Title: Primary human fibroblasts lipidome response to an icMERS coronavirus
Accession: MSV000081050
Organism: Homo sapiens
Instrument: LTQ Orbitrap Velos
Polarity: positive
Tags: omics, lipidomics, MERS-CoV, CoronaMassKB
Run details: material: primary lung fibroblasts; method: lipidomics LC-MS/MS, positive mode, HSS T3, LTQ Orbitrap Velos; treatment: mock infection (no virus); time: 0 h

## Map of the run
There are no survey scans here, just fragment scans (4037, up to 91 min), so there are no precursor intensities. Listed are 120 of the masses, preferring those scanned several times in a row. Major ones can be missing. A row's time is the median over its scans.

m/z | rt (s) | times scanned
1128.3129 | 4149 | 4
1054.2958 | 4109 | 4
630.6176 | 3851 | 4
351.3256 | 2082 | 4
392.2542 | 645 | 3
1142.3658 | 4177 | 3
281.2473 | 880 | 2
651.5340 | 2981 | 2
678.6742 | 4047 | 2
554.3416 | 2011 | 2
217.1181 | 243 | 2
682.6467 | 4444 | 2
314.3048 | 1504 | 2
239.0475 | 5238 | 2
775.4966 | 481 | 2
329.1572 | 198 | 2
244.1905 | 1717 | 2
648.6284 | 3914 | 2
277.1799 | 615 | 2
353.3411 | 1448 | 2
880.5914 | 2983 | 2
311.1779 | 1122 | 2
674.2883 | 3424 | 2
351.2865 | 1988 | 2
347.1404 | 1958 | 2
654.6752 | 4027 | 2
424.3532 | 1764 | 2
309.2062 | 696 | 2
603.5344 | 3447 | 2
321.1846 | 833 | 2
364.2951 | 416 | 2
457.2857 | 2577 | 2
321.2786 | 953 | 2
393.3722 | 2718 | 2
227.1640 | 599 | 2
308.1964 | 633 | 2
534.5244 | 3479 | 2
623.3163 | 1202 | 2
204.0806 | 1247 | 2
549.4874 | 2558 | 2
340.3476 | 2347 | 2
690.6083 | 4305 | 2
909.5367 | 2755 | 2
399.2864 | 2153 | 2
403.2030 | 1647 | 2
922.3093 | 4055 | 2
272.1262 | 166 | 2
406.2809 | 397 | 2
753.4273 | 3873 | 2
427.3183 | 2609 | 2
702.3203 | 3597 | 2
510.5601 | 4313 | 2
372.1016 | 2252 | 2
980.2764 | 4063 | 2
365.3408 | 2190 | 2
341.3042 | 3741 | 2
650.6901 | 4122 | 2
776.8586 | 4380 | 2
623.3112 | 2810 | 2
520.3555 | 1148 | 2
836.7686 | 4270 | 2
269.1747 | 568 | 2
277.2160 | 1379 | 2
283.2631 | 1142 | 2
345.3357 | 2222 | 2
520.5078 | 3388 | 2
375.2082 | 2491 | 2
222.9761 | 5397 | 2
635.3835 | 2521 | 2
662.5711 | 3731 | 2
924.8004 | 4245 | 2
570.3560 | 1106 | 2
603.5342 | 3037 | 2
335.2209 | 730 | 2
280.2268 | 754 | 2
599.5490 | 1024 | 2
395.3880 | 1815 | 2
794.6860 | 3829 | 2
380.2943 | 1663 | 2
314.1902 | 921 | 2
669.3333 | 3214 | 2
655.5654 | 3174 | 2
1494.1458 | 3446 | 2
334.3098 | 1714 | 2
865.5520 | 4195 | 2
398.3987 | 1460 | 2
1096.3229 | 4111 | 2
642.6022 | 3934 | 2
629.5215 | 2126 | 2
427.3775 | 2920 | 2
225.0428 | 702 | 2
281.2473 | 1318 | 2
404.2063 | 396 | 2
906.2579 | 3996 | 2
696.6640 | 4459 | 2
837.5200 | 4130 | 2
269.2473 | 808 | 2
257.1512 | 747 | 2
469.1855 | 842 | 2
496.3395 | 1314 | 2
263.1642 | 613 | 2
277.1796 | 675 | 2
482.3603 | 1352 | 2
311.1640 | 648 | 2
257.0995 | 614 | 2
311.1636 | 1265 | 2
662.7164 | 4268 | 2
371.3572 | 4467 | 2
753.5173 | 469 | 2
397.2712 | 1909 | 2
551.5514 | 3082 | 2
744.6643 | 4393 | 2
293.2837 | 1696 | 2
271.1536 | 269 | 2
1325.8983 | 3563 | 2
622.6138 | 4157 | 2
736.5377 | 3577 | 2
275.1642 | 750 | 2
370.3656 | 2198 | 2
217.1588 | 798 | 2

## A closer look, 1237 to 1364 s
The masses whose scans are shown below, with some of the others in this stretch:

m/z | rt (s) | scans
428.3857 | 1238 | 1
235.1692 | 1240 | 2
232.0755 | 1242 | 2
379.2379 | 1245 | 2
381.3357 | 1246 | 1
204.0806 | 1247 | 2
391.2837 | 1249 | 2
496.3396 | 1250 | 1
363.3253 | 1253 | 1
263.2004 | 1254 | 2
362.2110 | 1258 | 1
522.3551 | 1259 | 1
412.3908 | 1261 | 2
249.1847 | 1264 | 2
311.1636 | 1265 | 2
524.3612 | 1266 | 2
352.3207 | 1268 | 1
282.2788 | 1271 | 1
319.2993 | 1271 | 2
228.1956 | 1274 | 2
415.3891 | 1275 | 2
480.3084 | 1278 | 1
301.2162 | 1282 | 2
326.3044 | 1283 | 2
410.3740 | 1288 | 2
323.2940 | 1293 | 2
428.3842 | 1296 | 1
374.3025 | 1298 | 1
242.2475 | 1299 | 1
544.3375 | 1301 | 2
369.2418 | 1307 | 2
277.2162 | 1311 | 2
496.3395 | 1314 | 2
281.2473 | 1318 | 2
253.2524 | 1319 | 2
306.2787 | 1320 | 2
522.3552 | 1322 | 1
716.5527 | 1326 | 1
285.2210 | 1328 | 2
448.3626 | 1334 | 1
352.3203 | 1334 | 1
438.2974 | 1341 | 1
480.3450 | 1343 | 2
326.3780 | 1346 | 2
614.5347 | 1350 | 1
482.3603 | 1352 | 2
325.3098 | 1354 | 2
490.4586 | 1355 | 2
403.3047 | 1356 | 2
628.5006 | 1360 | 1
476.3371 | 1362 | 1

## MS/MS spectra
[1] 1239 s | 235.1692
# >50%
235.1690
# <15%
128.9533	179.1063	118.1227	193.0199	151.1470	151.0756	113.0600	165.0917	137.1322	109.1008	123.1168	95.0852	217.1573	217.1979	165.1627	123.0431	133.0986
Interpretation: Best ion formula, uncertain: C15H23O2+.

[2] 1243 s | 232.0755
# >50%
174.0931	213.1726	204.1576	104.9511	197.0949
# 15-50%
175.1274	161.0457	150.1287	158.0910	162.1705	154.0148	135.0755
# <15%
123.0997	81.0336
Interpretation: Ion formula C16H10NO+; adduct and structure open. A better scan would help confirm this.

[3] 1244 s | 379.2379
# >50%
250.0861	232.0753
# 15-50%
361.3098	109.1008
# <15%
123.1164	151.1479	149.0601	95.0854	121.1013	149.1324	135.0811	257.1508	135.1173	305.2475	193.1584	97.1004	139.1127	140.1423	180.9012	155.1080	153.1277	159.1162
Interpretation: [M+NH4]+ of C24H27NO2; best candidate, uncertain: Octocrylene, CCCCC(CC)COC(=O)C(C#N)=C(c1ccccc1)c1ccccc1. (p = 0.70).
Possible structures for C24H27NO2 [M+NH4]+ (probability): Octocrylene, CCCCC(CC)COC(=O)C(C#N)=C(c1ccccc1)c1ccccc1, p=0.70; octan-2-yl 2-cyano-3,3-diphenylprop-2-enoate, CCCCCCC(C)OC(=O)C(C#N)=C(c1ccccc1)c1ccccc1, p=0.14; octyl 2-cyano-3,3-diphenylprop-2-enoate, CCCCCCCCOC(=O)C(C#N)=C(c1ccccc1)c1ccccc1, p=0.03; none of these, p=0.13
Peak formulas, by exact mass: m/z 250.0861 C16H12NO2+; m/z 193.1584 C13H21O+; m/z 159.1162 C12H15+; m/z 153.1277 C10H17O+; m/z 151.1479 C11H19+; m/z 149.1324 C11H17+; m/z 149.0601 C9H9O2+; m/z 140.1423 C9H18N+; m/z 135.1173 C10H15+; m/z 135.0811 C9H11O+; m/z 123.1164 C9H15+; m/z 121.1013 C9H13+; m/z 109.1008 C8H13+; m/z 97.1004 C7H13+; m/z 95.0854 C7H11+

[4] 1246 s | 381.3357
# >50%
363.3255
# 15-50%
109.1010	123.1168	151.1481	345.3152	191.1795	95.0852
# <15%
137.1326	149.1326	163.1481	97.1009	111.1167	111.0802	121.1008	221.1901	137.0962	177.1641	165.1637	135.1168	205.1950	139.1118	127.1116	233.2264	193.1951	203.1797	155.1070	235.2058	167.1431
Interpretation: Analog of FA 22:1; mass difference +42.0106, +C2H2O. (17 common, 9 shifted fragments) Ion C24H45O3+, neutral C24H44O3. The formula is firmer than the structure.
Peak formulas, by exact mass: m/z 363.3255 C24H43O2+ loss of H2O; m/z 345.3152 C24H41O+ loss of 2 H2O; m/z 233.2264 C17H29+; m/z 221.1901 C15H25O+; m/z 205.1950 C15H25+; m/z 191.1795 C14H23+; m/z 177.1641 C13H21+; m/z 167.1431 C11H19O+; m/z 165.1637 C12H21+; m/z 163.1481 C12H19+; m/z 155.1070 C9H15O2+; m/z 151.1481 C11H19+; m/z 149.1326 C11H17+; m/z 139.1118 C9H15O+; m/z 137.1326 C10H17+; m/z 137.0962 C9H13O+; m/z 135.1168 C10H15+; m/z 127.1116 C8H15O+; m/z 123.1168 C9H15+; m/z 121.1008 C9H13+; m/z 111.1167 C8H15+; m/z 111.0802 C7H11O+; m/z 109.1010 C8H13+; m/z 97.1009 C7H13+; m/z 95.0852 C7H11+

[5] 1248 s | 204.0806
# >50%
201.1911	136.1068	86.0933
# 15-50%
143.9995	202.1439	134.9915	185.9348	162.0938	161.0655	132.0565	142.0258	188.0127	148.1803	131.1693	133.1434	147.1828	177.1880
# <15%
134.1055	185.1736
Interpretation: Best ion formula, uncertain: C15H10N+. A better scan would help confirm this.

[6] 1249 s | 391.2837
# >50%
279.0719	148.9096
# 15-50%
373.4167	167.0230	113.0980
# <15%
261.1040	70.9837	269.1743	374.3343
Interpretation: Best ion formula, uncertain: C24H39O4+. Much of the strong signal is not assigned to this ion.

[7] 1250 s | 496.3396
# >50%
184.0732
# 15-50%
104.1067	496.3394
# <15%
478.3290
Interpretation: Lipid: LPC 16:0 (C24H50NO7P, [M+H]+).
Peak formulas, by exact mass: m/z 496.3394 C24H51NO7P+ (precursor); m/z 478.3290 C24H49NO6P+ loss of H2O; m/z 184.0732 C5H15NO4P+; m/z 104.1067 C5H14NO+

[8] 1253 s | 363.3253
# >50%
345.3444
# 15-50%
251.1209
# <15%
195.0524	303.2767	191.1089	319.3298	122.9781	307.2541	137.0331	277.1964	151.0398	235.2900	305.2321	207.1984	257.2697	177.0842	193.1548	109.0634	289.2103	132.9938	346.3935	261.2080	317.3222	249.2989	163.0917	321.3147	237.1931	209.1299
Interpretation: Best ion formula, uncertain: C24H43O2+. A better scan would help confirm this. Much of the strong signal is not assigned to this ion.

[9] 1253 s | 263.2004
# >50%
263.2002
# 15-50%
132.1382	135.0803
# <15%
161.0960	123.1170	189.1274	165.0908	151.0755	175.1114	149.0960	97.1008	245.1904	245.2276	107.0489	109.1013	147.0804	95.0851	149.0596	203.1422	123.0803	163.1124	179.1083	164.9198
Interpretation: Likely formula C17H26O2 ([M+H]+, ion C17H27O2+). (p = 0.76).
Peak formulas, by exact mass: m/z 263.2002 C17H27O2+ (precursor); m/z 245.1904 C17H25O+ loss of H2O; m/z 203.1422 C14H19O+ loss of C3H8O; m/z 189.1274 C13H17O+ loss of C4H10O; m/z 175.1114 C12H15O+ loss of C5H12O; m/z 165.0908 C10H13O2+ loss of C7H14; m/z 163.1124 C11H15O+; m/z 161.0960 C11H13O+; m/z 151.0755 C9H11O2+; m/z 149.0960 C10H13O+; m/z 149.0596 C9H9O2+; m/z 147.0804 C10H11O+; m/z 135.0803 C9H11O+; m/z 123.1170 C9H15+; m/z 123.0803 C8H11O+; m/z 109.1013 C8H13+; m/z 107.0489 C7H7O+; m/z 97.1008 C7H13+; m/z 95.0851 C7H11+

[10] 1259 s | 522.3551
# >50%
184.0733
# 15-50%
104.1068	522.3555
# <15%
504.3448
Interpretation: LPC 18:1, C26H52NO7P, [M+H]+; lysophosphatidylcholine by its class-specific fragments.
Peak formulas, by exact mass: m/z 522.3555 C26H53NO7P+ (precursor); m/z 504.3448 C26H51NO6P+ loss of H2O; m/z 184.0733 C5H15NO4P+; m/z 104.1068 C5H14NO+

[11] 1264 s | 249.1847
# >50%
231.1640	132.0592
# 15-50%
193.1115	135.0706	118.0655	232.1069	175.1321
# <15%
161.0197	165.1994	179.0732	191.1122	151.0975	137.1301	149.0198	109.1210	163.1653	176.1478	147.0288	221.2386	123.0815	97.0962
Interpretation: Best ion formula, uncertain: C16H25O2+. A better scan would help confirm this. Much of the strong signal is not assigned to this ion.

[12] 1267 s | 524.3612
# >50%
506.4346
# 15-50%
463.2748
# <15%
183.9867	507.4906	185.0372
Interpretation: Best ion formula, uncertain: C26H53NO7P+. What was isolated is the M+2 isotope of that ion.

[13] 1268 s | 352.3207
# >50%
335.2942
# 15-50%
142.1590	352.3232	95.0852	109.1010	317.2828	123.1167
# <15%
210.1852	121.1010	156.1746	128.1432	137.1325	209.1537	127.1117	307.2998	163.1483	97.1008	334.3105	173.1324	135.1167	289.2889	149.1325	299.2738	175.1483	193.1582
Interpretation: Ion formula C22H42NO2+; adduct and structure open. (p = 0.95).
Peak formulas, by exact mass: m/z 352.3232 C22H42NO2+ (precursor); m/z 335.2942 C22H39O2+ loss of NH3; m/z 334.3105 C22H40NO+ loss of H2O; m/z 317.2828 C22H37O+ loss of H2O + NH3; m/z 307.2998 C21H39O+ loss of CH3NO; m/z 299.2738 C22H35+ loss of 2 H2O + NH3; m/z 289.2889 C21H37+ loss of CH5NO2; m/z 210.1852 C13H24NO+; m/z 209.1537 C13H21O2+; m/z 193.1582 C13H21O+; m/z 175.1483 C13H19+; m/z 173.1324 C13H17+; m/z 163.1483 C12H19+; m/z 156.1746 C10H22N+; m/z 149.1325 C11H17+; m/z 142.1590 C9H20N+; m/z 137.1325 C10H17+; m/z 135.1167 C10H15+; m/z 128.1432 C8H18N+; m/z 127.1117 C8H15O+; m/z 123.1167 C9H15+; m/z 121.1010 C9H13+; m/z 109.1010 C8H13+; m/z 97.1008 C7H13+; m/z 95.0852 C7H11+

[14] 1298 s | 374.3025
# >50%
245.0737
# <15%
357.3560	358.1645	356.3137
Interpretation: Ion formula C22H41NNaO2+; adduct and structure open. Another ion of the same compound would help confirm this. Much of the strong signal is not assigned to this ion.

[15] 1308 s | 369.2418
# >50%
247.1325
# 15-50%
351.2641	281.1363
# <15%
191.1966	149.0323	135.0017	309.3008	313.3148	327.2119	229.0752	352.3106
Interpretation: Best ion formula, uncertain: C24H33O3+. (p = 0.59).
Peak formulas, by exact mass: m/z 247.1325 C15H19O3+

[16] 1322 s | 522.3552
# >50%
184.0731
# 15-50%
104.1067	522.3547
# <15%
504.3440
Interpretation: Fragments are those of a lysophosphatidylcholine. Mass fits LPC 18:1, C26H52NO7P, as [M+H]+.
Peak formulas, by exact mass: m/z 522.3547 C26H53NO7P+ (precursor); m/z 504.3440 C26H51NO6P+ loss of H2O; m/z 184.0731 C5H15NO4P+; m/z 104.1067 C5H14NO+

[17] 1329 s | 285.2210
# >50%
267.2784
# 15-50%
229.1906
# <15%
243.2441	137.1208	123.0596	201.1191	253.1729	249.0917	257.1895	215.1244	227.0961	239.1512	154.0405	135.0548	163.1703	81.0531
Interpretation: Ion formula C20H29O+; adduct and structure open. A better scan would help confirm this. Much of the strong signal is not assigned to this ion.

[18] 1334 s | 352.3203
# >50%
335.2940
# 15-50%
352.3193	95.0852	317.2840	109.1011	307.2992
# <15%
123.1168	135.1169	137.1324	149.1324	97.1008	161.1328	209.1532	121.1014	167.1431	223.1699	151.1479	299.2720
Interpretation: Ion formula C22H42NO2+; adduct and structure open. (p = 0.99).
Peak formulas, by exact mass: m/z 352.3193 C22H42NO2+ (precursor); m/z 335.2940 C22H39O2+ loss of NH3; m/z 317.2840 C22H37O+ loss of H2O + NH3; m/z 307.2992 C21H39O+ loss of CH3NO; m/z 299.2720 C22H35+ loss of 2 H2O + NH3; m/z 223.1699 C14H23O2+; m/z 209.1532 C13H21O2+; m/z 167.1431 C11H19O+; m/z 161.1328 C12H17+; m/z 151.1479 C11H19+; m/z 149.1324 C11H17+; m/z 137.1324 C10H17+; m/z 135.1169 C10H15+; m/z 123.1168 C9H15+; m/z 121.1014 C9H13+; m/z 109.1011 C8H13+; m/z 97.1008 C7H13+; m/z 95.0852 C7H11+

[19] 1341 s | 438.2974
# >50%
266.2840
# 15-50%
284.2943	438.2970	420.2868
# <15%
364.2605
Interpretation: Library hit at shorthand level: LPE O-16:1 | C21H44NO6P | [M+H]+.
Peak formulas, by exact mass: m/z 438.2970 C21H45NO6P+ (precursor); m/z 420.2868 C21H43NO5P+ loss of H2O; m/z 364.2605 C18H39NO4P+ loss of C3H6O2; m/z 284.2943 C18H38NO+; m/z 266.2840 C18H36N+

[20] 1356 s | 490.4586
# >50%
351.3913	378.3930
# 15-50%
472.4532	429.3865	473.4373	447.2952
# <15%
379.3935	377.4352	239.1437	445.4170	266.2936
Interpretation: Ion formula C28H56N7+; adduct and structure open. A better scan would help confirm this.

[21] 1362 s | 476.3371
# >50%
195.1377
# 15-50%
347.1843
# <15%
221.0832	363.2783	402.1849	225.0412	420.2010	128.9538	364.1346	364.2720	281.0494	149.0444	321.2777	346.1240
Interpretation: Ranked ion formulas (unconfirmed): C28H46NO5+ 0.44.

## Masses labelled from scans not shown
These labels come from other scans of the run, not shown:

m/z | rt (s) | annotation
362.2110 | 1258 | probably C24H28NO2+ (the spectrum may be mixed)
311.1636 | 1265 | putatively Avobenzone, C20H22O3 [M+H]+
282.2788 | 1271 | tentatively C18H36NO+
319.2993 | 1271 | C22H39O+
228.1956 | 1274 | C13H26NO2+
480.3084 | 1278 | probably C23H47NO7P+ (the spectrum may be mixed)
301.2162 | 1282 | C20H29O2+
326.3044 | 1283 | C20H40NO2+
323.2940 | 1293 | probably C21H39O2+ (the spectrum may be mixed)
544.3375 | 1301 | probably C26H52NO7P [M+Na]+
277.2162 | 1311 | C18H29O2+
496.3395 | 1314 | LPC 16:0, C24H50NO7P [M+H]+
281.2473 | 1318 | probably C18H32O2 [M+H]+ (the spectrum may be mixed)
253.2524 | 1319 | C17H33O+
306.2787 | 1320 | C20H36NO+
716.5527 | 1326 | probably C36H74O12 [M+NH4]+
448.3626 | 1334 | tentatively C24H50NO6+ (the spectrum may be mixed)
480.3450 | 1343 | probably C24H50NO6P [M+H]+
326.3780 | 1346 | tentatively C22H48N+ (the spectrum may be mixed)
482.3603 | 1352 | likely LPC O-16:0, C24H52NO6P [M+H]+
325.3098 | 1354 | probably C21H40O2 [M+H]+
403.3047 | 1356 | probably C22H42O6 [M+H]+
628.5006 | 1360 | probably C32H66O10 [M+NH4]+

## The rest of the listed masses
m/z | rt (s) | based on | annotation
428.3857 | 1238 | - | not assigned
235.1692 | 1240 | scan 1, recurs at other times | tentatively C15H23O2+ (perhaps background, or a peak's tail)
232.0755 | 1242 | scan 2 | probably C16H10NO+
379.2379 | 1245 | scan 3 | tentatively Octocrylene, C24H27NO2 [M+NH4]+, usually a lab contaminant
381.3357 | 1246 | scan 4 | C24H45O3+
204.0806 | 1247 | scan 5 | tentatively C15H10N+
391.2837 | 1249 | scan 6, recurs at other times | tentatively C24H39O4+ (the spectrum may be mixed) (perhaps background, or a peak's tail)
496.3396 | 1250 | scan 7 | LPC 16:0, C24H50NO7P [M+H]+
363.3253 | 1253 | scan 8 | tentatively C24H43O2+ (the spectrum may be mixed)
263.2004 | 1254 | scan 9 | probably C17H26O2 [M+H]+
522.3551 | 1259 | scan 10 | LPC 18:1, C26H52NO7P [M+H]+
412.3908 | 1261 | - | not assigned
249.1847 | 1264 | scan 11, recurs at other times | tentatively C16H25O2+ (the spectrum may be mixed) (perhaps background, or a peak's tail)
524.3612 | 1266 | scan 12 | perhaps an isotope peak of C26H53NO7P+
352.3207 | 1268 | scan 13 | C22H42NO2+
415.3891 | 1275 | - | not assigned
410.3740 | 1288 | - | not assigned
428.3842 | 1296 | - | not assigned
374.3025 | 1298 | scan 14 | probably C22H41NNaO2+ (the spectrum may be mixed)
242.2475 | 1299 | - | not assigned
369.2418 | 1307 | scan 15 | tentatively C24H33O3+
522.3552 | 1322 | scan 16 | LPC 18:1, C26H52NO7P [M+H]+
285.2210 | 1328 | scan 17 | probably C20H29O+ (the spectrum may be mixed)
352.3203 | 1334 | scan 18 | C22H42NO2+
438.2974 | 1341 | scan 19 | putatively LPE O-16:1, C21H44NO6P [M+H]+
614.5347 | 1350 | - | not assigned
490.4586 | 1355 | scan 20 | probably C28H56N7+
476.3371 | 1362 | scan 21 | not assigned